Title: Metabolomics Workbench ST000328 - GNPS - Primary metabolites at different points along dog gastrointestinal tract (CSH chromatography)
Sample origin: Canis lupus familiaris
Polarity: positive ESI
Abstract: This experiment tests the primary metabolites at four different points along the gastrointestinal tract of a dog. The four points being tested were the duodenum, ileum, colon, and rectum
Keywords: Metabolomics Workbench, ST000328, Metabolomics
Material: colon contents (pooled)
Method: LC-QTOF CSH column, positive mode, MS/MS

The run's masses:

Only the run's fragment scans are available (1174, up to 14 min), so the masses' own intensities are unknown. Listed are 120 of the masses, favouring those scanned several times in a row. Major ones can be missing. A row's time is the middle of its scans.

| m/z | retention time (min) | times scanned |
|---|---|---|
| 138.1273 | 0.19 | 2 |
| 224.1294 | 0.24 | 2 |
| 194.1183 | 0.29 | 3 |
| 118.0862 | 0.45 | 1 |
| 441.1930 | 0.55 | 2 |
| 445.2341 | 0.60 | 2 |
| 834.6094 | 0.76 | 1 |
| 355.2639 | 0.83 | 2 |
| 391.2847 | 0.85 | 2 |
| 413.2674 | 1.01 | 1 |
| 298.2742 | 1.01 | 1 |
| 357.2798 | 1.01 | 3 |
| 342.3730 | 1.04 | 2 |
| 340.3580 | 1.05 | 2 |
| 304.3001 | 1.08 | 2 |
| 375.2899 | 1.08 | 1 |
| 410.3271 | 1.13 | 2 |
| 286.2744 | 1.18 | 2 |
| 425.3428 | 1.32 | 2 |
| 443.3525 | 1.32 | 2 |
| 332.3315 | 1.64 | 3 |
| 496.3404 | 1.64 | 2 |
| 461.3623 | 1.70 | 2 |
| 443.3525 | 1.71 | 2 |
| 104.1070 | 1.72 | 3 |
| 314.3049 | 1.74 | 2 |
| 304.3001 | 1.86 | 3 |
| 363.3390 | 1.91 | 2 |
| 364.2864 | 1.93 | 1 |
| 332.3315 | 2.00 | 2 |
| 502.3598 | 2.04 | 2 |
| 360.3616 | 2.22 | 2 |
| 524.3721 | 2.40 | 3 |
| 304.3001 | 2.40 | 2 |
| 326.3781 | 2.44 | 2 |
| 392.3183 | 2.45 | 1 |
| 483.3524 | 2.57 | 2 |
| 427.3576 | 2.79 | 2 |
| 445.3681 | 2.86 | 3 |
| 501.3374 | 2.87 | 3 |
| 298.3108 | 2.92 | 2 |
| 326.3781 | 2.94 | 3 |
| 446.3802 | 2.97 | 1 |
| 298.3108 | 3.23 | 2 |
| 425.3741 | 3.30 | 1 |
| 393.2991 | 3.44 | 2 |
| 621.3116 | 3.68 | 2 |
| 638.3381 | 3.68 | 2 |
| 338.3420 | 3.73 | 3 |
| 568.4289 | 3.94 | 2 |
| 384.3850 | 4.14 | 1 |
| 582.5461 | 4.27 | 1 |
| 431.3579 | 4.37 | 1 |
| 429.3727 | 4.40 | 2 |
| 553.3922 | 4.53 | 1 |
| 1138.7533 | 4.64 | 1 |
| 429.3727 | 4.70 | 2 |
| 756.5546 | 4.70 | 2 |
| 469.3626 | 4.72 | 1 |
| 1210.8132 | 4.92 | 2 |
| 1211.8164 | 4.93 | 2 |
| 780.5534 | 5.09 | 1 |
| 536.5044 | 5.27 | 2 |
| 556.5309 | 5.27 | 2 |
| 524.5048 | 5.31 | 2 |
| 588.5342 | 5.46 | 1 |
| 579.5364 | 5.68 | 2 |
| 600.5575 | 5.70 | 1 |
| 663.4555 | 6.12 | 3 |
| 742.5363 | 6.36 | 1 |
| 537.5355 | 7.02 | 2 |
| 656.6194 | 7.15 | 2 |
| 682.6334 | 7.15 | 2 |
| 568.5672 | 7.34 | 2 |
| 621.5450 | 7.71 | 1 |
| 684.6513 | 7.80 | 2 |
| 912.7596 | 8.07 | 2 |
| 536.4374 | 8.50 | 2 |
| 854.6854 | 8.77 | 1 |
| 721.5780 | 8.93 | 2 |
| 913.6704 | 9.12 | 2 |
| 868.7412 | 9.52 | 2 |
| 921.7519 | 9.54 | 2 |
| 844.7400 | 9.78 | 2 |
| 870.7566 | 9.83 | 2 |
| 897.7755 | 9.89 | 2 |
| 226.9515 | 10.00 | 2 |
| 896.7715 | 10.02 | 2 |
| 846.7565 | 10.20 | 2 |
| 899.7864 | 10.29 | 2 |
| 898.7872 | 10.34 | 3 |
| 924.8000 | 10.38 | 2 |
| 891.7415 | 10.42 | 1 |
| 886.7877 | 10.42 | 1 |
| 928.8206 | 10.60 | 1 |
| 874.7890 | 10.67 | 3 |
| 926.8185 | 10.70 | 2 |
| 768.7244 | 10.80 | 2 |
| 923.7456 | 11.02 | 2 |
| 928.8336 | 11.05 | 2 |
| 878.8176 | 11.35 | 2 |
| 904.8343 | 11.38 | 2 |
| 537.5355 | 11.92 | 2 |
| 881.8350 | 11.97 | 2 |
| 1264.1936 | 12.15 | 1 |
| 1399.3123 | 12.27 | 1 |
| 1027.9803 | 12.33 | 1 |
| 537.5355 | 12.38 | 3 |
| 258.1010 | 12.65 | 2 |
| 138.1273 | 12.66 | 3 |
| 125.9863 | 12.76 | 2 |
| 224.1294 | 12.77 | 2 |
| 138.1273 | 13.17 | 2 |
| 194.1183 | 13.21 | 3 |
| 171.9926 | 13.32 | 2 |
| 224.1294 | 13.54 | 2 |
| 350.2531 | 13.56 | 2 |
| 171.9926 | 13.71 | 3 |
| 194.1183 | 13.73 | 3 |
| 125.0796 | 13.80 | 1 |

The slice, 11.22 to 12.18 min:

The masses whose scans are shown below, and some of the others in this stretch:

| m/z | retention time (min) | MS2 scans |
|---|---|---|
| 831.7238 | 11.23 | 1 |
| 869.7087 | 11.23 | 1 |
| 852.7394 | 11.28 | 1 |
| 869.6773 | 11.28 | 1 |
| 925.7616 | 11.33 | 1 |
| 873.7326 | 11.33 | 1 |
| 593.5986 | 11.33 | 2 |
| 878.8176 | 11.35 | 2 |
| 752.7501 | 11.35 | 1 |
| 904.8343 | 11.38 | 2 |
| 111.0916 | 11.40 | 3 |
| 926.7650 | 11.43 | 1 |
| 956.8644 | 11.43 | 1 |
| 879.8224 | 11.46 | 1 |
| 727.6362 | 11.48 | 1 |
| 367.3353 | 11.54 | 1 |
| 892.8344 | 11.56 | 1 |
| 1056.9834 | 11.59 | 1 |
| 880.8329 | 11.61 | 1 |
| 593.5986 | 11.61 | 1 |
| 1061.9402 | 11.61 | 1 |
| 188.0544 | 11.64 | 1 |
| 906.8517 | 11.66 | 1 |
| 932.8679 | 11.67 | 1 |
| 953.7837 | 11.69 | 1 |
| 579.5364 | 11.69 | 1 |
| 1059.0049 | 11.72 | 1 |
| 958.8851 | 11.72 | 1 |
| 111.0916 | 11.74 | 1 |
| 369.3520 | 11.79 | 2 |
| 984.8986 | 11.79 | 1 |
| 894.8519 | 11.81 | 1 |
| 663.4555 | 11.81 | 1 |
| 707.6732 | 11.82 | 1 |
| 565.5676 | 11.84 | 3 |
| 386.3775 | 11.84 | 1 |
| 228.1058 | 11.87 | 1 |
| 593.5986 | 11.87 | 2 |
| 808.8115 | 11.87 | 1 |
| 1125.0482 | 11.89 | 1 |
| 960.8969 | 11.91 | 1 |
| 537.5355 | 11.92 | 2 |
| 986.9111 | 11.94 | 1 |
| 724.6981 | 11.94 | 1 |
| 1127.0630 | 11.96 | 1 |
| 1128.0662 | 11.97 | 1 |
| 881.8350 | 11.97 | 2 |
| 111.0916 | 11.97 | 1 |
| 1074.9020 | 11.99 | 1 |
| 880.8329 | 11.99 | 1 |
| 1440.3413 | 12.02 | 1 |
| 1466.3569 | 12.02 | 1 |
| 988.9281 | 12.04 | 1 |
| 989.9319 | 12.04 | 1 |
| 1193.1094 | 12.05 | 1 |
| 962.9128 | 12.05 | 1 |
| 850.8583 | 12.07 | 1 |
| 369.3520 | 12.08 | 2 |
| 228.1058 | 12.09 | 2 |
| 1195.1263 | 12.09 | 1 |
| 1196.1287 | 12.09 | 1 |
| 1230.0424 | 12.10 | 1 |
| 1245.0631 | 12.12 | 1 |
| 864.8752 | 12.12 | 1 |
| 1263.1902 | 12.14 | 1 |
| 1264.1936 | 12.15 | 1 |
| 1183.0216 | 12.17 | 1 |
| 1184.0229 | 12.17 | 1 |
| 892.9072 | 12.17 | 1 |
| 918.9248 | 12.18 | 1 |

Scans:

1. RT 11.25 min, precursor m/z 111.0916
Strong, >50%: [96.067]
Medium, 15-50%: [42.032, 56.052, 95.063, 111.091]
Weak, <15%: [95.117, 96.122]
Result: The ion is C6H11N2+. A better scan would help confirm this. Confidence 0.98.

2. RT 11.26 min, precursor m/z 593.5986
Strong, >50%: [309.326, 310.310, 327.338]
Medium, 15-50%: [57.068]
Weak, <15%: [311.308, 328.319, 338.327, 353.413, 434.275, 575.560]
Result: Tentatively CCCCCCCCCCCCCCCCCC(=O)NCCNC(=O)CCCCCCCCCCCCCCCCC or a related isomer (C38H76N2O2, [M+H]+). Confidence 0.52. Likely class: Fatty Acyls.
Fragment ions:
353.413 C25H53+
328.319 C20H42NO2+
327.338 C20H43N2O+
310.310 C20H40NO+
309.326 C20H41N2+
Structure candidates for C38H76N2O2 [M+H]+, most likely first:
CCCCCCCCCCCCCCCCCC(=O)NCCNC(=O)CCCCCCCCCCCCCCCCC 0.42
none of these 0.58

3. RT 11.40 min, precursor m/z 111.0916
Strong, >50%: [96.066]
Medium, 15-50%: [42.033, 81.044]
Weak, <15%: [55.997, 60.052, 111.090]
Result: The ion is C6H11N2+. Some main peaks are unassigned, so the spectrum may be mixed.

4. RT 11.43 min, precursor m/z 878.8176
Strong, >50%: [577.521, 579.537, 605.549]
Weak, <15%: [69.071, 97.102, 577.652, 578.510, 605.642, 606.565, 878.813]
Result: Level 3: TG 52:1 | C55H104O6 | [M+NH4]+. Sum composition; the individual chains are not resolved.
Fragment ions:
878.813 precursor
605.549 C39H73O4+
579.537 C37H71O4+
578.510 C36H68NO4+
577.521 C37H69O4+
97.102 C7H13+

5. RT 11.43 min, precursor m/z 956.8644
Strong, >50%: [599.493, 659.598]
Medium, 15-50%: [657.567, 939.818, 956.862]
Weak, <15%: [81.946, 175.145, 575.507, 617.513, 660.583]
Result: The ion is C61H114NO6+. Confidence 0.96.
Fragment ions:
956.862 precursor
659.598 C43H79O4+
657.567 C42H75NO4+•
617.513 C39H69O5+
599.493 C38H65NO4+•

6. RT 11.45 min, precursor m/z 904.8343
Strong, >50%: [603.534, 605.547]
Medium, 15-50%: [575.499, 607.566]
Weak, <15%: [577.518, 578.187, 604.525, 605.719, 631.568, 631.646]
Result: Level 3: TG 54:2 | C57H106O6 | [M+NH4]+.
Fragment ions:
631.568 C41H75O4+
607.566 C39H75O4+
605.547 C39H73O4+
604.525 C38H70NO4+
603.534 C39H71O4+
577.518 C37H69O4+
575.499 C37H67O4+

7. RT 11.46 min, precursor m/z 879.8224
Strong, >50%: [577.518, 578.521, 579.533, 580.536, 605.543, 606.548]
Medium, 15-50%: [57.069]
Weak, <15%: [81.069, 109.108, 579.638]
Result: The ion is C55H108NO6+. What was isolated is the M+1 isotope of that ion. Confidence 0.96.

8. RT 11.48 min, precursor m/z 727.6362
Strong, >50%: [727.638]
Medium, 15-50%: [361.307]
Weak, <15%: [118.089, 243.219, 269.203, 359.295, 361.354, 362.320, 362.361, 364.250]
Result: Tentatively CCCCCCCCCC=CC=CCCCCCCCC(=O)OC1CCC2(C)C(=CCC3C2CCC2(C)C(C(C)CCC(C)C(C)C)CCC32)C1 or a related isomer (C49H84O2, [M+Na]+). Another ion of the same compound would help confirm this. Confidence 0.50.
Fragment ions:
727.638 precursor
359.295 C24H39O2+

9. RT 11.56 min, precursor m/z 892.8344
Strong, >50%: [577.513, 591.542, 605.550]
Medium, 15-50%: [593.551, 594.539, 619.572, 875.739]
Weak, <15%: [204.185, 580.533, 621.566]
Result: The ion is C56H110NO6+.

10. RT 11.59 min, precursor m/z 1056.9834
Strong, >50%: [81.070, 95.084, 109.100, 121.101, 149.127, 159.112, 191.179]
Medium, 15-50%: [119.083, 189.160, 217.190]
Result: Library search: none. No formula scored well. Fragments with one fitting formula: 121.101 C9H13+, 109.100 C8H13+, 81.070 C6H9+.

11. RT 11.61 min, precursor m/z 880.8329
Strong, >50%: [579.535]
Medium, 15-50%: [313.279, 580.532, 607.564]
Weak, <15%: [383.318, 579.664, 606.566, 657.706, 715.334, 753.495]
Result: [M+NH4]+ of TG 52:0, C55H106O6 (rule-based lipid annotation). Only the total of carbons and double bonds is known.
Fragment ions:
607.564 C39H75O4+
580.532 C36H70NO4+
579.535 C37H71O4+

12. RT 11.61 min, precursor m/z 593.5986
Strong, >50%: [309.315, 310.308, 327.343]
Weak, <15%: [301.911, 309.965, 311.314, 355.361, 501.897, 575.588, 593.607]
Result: Likely formula C38H76N2O2 ([M+H]+, ion C38H77N2O2+). Confidence 0.71.
Fragment ions:
575.588 C38H75N2O+ (loss of H2O)
310.308 C20H40NO+
309.315 C21H41O+
Structure candidates for C38H76N2O2 [M+H]+, most likely first:
CCCCCCCCCCCCCCCCCC(=O)NCCNC(=O)CCCCCCCCCCCCCCCCC 0.39
CC(C)CCCCCCCCCCCCCCC(=O)NCCNC(=O)CCCCCCCCCCCCCCC(C)C 0.14
none of these 0.47

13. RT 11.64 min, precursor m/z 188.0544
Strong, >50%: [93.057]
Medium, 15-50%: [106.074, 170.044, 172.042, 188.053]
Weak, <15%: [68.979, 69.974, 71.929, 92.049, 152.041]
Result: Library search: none. Tentative formulas, best first: C7H10NO5+, score 0.71; C11H10NS+, score 0.21. Top candidate: [M+H]+ of C7H9NO5. If C7H10NO5+: assigned ions: 170.044 C7H8NO4+, 92.049 C6H6N+. Precursor loses H2O to 170.044.

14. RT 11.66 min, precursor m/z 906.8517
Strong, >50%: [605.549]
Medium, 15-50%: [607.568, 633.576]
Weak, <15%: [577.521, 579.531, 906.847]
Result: Lipid: TG 54:1 (C57H108O6, [M+NH4]+).
Fragment ions:
906.847 precursor
633.576 C41H77O4+
607.568 C39H75O4+
605.549 C39H73O4+
579.531 C37H71O4+
577.521 C37H69O4+

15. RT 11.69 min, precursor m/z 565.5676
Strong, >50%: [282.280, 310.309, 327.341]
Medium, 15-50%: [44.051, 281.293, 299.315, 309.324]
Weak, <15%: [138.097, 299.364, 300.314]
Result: Likely formula C36H72N2O2 ([M+H]+, ion C36H73N2O2+). A better scan would help confirm this. Confidence 0.70.
Fragment ions:
310.309 C20H40NO+
282.280 C18H36NO+
281.293 C18H37N2+
Structure candidates for C36H72N2O2 [M+H]+, most likely first:
N-[4-(hexadecanoylamino)butyl]hexadecanamide, CCCCCCCCCCCCCCCC(=O)NCCCCNC(=O)CCCCCCCCCCCCCCC 0.20
N-[2-(hexadecanoylamino)ethyl]octadecanamide, CCCCCCCCCCCCCCCCCC(=O)NCCNC(=O)CCCCCCCCCCCCCCC 0.10
none of these 0.70

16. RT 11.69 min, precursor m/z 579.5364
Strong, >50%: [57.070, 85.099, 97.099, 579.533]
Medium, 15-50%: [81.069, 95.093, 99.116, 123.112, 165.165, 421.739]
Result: Best ion formula, uncertain: C37H71O4+. Some main peaks are unassigned, so the spectrum may be mixed.

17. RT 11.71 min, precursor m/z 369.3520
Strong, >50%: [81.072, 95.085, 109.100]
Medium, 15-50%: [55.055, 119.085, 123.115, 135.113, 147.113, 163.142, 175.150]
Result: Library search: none. No formula scored well. Fragments with one fitting formula: 119.085 C9H11+, 95.085 C7H11+.

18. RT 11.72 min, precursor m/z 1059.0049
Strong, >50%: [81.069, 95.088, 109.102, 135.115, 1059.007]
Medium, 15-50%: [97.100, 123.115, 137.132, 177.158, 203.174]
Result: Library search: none. No formula scored well. Fragments with one fitting formula: 137.132 C10H17+.

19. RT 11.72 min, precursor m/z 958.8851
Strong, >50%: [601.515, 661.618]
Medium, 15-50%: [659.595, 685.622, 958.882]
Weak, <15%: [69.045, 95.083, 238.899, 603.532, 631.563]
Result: [M+NH4]+ of TG 58:3, C61H112O6 (rule-based lipid annotation). Only the total of carbons and double bonds is known.
Fragment ions:
958.882 precursor
659.595 C43H79O4+
631.563 C41H75O4+
603.532 C39H71O4+
601.515 C39H69O4+

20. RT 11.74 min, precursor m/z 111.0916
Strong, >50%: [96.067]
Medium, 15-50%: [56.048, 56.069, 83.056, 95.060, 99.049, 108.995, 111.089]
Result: Best ion formula, uncertain: C6H11N2+. A better scan would help confirm this. Confidence 0.89.
Fragment ions:
95.060 C5H7N2+ (loss of CH4)

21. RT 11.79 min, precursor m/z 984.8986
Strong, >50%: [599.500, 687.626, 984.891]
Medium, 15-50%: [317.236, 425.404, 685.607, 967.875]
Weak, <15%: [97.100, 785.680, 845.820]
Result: The ion is C63H118NO6+. Confidence 0.99.
Fragment ions:
984.891 precursor
687.626 C45H83O4+
685.607 C45H81O4+
599.500 C39H67O4+
317.236 C20H31NO2+•

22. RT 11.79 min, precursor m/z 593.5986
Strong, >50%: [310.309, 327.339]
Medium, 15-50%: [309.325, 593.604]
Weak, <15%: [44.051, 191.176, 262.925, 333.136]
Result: Tentatively CCCCCCCCCCCCCCCCCC(=O)NCCNC(=O)CCCCCCCCCCCCCCCCC or a related isomer (C38H76N2O2, [M+H]+). A better scan would help confirm this. Confidence 0.61.
Fragment ions:
310.309 C20H40NO+
309.325 C20H41N2+
191.176 C9H23N2O2+

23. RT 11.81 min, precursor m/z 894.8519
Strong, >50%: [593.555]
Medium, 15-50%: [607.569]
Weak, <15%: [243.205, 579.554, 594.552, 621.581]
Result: [M+NH4]+ of TG 53:0, C56H108O6 (rule-based lipid annotation).
Fragment ions:
621.581 C40H77O4+

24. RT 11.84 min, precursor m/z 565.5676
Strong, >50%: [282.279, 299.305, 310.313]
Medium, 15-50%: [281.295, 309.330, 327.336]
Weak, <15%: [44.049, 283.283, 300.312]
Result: Likely formula C36H72N2O2 ([M+H]+, ion C36H73N2O2+). A better scan would help confirm this. Confidence 0.70.
Fragment ions:
327.336 C20H43N2O+
299.305 C18H39N2O+
282.279 C18H36NO+
281.295 C18H37N2+
44.049 C2H6N+
Structure candidates for C36H72N2O2 [M+H]+, most likely first:
N-[4-(hexadecanoylamino)butyl]hexadecanamide, CCCCCCCCCCCCCCCC(=O)NCCCCNC(=O)CCCCCCCCCCCCCCC 0.20
N-[2-(hexadecanoylamino)ethyl]octadecanamide, CCCCCCCCCCCCCCCCCC(=O)NCCNC(=O)CCCCCCCCCCCCCCC 0.10
none of these 0.70

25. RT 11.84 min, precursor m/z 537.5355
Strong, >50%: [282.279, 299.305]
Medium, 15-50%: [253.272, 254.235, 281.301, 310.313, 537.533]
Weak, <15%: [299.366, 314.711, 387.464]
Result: Tentatively N-[2-(hexadecanoylamino)ethyl]hexadecanamide, CCCCCCCCCCCCCCCC(=O)NCCNC(=O)CCCCCCCCCCCCCCC or a related isomer (C34H68N2O2, [M+H]+). A better scan would help confirm this. Confidence 0.51.
Fragment ions:
537.533 precursor
299.305 C18H39N2O+
282.279 C18H36NO+

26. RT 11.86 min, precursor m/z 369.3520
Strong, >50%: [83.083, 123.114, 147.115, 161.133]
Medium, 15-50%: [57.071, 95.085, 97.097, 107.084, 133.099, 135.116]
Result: Best ion formula, uncertain: C27H45+. A better scan would help confirm this. Some main peaks are unassigned, so the spectrum may be mixed.

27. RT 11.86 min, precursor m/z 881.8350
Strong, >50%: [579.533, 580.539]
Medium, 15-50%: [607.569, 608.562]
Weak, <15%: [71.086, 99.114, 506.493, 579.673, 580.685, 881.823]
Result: Best ion formula, uncertain: C55H110NO6+. What was isolated is the M+1 isotope of that ion. Confidence 0.60.

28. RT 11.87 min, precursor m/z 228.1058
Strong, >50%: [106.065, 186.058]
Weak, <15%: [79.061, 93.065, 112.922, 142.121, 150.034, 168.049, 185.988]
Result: Best ion formula, uncertain: C11H18NO2S+. A better scan would help confirm this. Confidence 0.74.
Fragment ions:
186.058 C8H12NO2S+ (loss of C3H6)
106.065 C7H8N+
Structure candidates for C11H17NO2S [M+H]+, most likely first:
N-(2-propan-2-ylsulfonylethyl)aniline, CC(C)S(=O)(=O)CCNc1ccccc1 0.11
none of these 0.89

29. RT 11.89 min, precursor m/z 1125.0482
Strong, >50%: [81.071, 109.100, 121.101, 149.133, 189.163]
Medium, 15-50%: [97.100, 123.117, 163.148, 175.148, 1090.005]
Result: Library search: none. No formula scored well. Precursor loses H2O + NH3 to 1090.005. Fragments with one fitting formula: 163.148 C12H19+, 149.133 C11H17+, 123.117 C9H15+, 121.101 C9H13+, 109.100 C8H13+.

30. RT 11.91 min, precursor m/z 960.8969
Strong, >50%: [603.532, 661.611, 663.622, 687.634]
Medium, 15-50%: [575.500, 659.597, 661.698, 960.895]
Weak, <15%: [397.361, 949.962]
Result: The ion is C61H118NO6+. Confidence 1.00.
Fragment ions:
960.895 precursor
661.611 C43H81O4+
659.597 C43H79O4+
603.532 C39H71O4+
575.500 C37H67O4+

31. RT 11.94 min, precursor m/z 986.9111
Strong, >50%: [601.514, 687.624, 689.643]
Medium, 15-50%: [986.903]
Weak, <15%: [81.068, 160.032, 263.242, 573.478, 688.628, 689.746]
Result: triacylglycerol; TG 60:3; C63H116O6; [M+NH4]+.
Fragment ions:
986.903 precursor
689.643 C45H85O4+
687.624 C45H83O4+
601.514 C39H69O4+

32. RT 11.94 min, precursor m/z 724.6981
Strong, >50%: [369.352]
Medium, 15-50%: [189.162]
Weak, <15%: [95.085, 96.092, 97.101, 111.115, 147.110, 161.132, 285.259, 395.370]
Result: CE 22:1, C49H86O2, [M+NH4]+; cholesteryl ester by its class-specific fragments.
Fragment ions:
369.352 C27H45+
285.259 C21H33+
161.132 C12H17+
97.101 C7H13+
95.085 C7H11+

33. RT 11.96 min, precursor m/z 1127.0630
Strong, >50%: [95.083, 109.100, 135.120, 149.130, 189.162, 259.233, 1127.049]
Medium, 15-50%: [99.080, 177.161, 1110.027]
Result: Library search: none. No formula scored well.

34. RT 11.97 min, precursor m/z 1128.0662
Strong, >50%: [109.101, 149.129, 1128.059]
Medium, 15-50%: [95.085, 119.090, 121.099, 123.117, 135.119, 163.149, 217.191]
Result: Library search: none. No formula scored well. Fragments with one fitting formula: 163.149 C12H19+, 123.117 C9H15+, 109.101 C8H13+, 95.085 C7H11+.

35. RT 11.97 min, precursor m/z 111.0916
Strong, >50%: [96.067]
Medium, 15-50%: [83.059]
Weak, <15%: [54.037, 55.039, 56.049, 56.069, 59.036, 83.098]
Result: The ion is C6H11N2+. Some main peaks are unassigned, so the spectrum may be mixed.

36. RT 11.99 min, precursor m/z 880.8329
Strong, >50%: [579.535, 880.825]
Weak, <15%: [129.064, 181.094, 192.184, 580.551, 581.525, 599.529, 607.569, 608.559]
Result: triacylglycerol; TG 52:0; C55H106O6; [M+NH4]+.
Fragment ions:
880.825 precursor
608.559 C38H74NO4+
607.569 C39H75O4+
579.535 C37H71O4+

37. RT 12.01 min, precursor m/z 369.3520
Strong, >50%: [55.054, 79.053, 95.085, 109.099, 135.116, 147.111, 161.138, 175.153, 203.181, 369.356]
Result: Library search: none. No formula scored well. Fragments with one fitting formula: 135.116 C10H15+, 95.085 C7H11+, 79.053 C6H7+, 55.054 C4H7+.

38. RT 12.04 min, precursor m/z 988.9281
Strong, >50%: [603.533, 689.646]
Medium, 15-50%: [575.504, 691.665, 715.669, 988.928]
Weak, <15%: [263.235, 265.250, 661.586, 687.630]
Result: The ion is C63H122NO6+. Confidence 0.99.
Fragment ions:
988.928 precursor
689.646 C45H85O4+
687.630 C45H83O4+
603.533 C39H71O4+
575.504 C37H67O4+
263.235 C18H31O+

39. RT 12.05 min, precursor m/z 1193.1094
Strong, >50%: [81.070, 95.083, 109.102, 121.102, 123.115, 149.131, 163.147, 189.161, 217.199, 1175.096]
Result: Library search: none. No formula scored well. Precursor loses H2O to 1175.096. Fragments with one fitting formula: 121.102 C9H13+, 109.102 C8H13+, 81.070 C6H9+.

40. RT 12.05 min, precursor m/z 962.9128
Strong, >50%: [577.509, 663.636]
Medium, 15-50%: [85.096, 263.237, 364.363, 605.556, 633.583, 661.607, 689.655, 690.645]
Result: The ion is C61H120NO6+. Confidence 0.99. Likely class: Glycerolipids.
Fragment ions:
661.607 C43H81O4+
633.583 C41H77O4+
577.509 C36H67NO4+•
263.237 C18H31O+

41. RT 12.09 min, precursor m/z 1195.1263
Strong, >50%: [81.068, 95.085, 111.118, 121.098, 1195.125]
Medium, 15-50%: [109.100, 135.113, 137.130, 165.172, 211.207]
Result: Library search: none. No formula scored well. Fragments with one fitting formula: 109.100 C8H13+, 95.085 C7H11+.

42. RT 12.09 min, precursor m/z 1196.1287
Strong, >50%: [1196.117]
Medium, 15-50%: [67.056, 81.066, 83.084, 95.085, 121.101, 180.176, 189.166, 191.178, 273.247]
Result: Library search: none. No formula scored well. Fragments with one fitting formula: 121.101 C9H13+, 95.085 C7H11+.

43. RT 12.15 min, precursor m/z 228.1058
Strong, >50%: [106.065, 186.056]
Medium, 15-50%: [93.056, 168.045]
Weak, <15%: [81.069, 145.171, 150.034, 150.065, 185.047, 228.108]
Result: Best ion formula, uncertain: C11H18NO2S+. This spectrum alone may not be enough to confirm it.

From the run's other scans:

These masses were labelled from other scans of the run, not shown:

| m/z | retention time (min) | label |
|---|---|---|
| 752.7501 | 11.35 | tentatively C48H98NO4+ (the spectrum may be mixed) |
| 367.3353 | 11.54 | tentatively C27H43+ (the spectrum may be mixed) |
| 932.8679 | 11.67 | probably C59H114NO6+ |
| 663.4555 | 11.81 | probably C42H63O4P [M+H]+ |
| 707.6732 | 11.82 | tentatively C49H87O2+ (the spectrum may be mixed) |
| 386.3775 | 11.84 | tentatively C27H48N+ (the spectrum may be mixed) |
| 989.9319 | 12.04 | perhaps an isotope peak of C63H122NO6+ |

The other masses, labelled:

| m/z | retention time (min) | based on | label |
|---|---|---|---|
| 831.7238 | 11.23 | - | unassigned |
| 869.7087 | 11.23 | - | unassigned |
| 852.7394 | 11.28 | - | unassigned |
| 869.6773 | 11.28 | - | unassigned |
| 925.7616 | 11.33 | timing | probably [M+K]+ of the molecule that gives 904.8343 (TG 54:2) |
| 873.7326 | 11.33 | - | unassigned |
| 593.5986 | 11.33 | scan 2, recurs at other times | tentatively CCCCCCCCCCCCCCCCCC(=O)NCCNC(=O)CCCCCCCCCCCCCCCCC or an isomer, C38H76N2O2 [M+H]+, usually a lab contaminant (perhaps background, or a peak's tail) |
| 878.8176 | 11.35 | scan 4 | TG 52:1, C55H104O6 [M+NH4]+ |
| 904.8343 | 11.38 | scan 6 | TG 54:2, C57H106O6 [M+NH4]+ |
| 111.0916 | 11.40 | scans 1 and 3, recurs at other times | probably C6H11N2+ (perhaps background, or a peak's tail) |
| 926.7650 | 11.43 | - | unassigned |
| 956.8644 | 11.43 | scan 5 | C61H114NO6+ |
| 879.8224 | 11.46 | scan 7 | perhaps an isotope peak of C55H108NO6+ |
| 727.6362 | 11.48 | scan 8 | tentatively CCCCCCCCCC=CC=CCCCCCCCC(=O)OC1CCC2(C)C(=CCC3C2CCC2(C)C(C(C)CCC(C)C(C)C)CCC32)C1 or an isomer, C49H84O2 [M+Na]+ |
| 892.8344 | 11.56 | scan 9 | probably C56H110NO6+ |
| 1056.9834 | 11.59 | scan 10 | unassigned |
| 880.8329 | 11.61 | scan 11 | TG 52:0, C55H106O6 [M+NH4]+ |
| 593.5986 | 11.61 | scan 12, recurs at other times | probably C38H76N2O2 [M+H]+ (perhaps background, or a peak's tail) |
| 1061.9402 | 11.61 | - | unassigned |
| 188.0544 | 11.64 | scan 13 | unassigned |
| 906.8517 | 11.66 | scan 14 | TG 54:1, C57H108O6 [M+NH4]+ |
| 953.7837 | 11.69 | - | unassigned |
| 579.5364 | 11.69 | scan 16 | tentatively C37H71O4+ (the spectrum may be mixed) |
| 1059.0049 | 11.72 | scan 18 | unassigned |
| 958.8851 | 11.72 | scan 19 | TG 58:3, C61H112O6 [M+NH4]+ |
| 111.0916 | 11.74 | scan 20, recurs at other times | tentatively C6H11N2+ (perhaps background, or a peak's tail) |
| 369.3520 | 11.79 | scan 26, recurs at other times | tentatively C27H45+ (the spectrum may be mixed) (perhaps background, or a peak's tail) |
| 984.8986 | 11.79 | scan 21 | C63H118NO6+ |
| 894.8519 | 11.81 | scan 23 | TG 53:0, C56H108O6 [M+NH4]+ |
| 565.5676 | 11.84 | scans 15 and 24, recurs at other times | probably C36H72N2O2 [M+H]+ (perhaps background, or a peak's tail) |
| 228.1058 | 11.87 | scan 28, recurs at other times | tentatively C11H18NO2S+ (perhaps background, or a peak's tail) |
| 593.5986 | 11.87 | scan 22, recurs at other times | tentatively CCCCCCCCCCCCCCCCCC(=O)NCCNC(=O)CCCCCCCCCCCCCCCCC or an isomer, C38H76N2O2 [M+H]+, usually a lab contaminant (perhaps background, or a peak's tail) |
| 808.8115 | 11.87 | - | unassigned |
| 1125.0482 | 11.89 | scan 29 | unassigned |
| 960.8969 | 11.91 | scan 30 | C61H118NO6+ |
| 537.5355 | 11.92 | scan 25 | tentatively N-[2-(hexadecanoylamino)ethyl]hexadecanamide or an isomer, C34H68N2O2 [M+H]+, usually a lab contaminant |
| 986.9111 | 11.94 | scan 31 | TG 60:3, C63H116O6 [M+NH4]+ |
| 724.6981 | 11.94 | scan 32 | CE 22:1, C49H86O2 [M+NH4]+ |
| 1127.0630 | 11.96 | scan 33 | unassigned |
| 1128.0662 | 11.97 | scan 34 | unassigned |
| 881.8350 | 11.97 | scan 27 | perhaps an isotope peak of C55H110NO6+ |
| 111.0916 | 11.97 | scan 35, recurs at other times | probably C6H11N2+ (the spectrum may be mixed) (perhaps background, or a peak's tail) |
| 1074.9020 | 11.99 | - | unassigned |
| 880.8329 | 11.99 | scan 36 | TG 52:0, C55H106O6 [M+NH4]+ |
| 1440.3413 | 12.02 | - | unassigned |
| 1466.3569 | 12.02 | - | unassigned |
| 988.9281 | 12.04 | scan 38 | C63H122NO6+ |
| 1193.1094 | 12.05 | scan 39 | unassigned |
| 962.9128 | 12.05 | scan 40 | C61H120NO6+ |
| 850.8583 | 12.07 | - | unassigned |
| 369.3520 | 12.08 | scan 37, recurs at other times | unassigned (perhaps background, or a peak's tail) |
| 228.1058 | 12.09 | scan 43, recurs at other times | tentatively C11H18NO2S+ (perhaps background, or a peak's tail) |
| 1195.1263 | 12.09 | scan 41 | unassigned |
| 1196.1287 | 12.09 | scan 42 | unassigned |
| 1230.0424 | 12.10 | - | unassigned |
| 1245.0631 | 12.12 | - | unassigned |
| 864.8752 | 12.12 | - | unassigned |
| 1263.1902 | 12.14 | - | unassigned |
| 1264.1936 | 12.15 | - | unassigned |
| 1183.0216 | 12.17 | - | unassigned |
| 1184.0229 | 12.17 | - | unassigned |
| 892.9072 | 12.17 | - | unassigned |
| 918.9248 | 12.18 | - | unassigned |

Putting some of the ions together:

- At 11.38 min, 2 masses probably come from one molecule, TG 54:2 (C57H106O6): 904.8343 [M+NH4]+ and 925.7616 [M+K]+.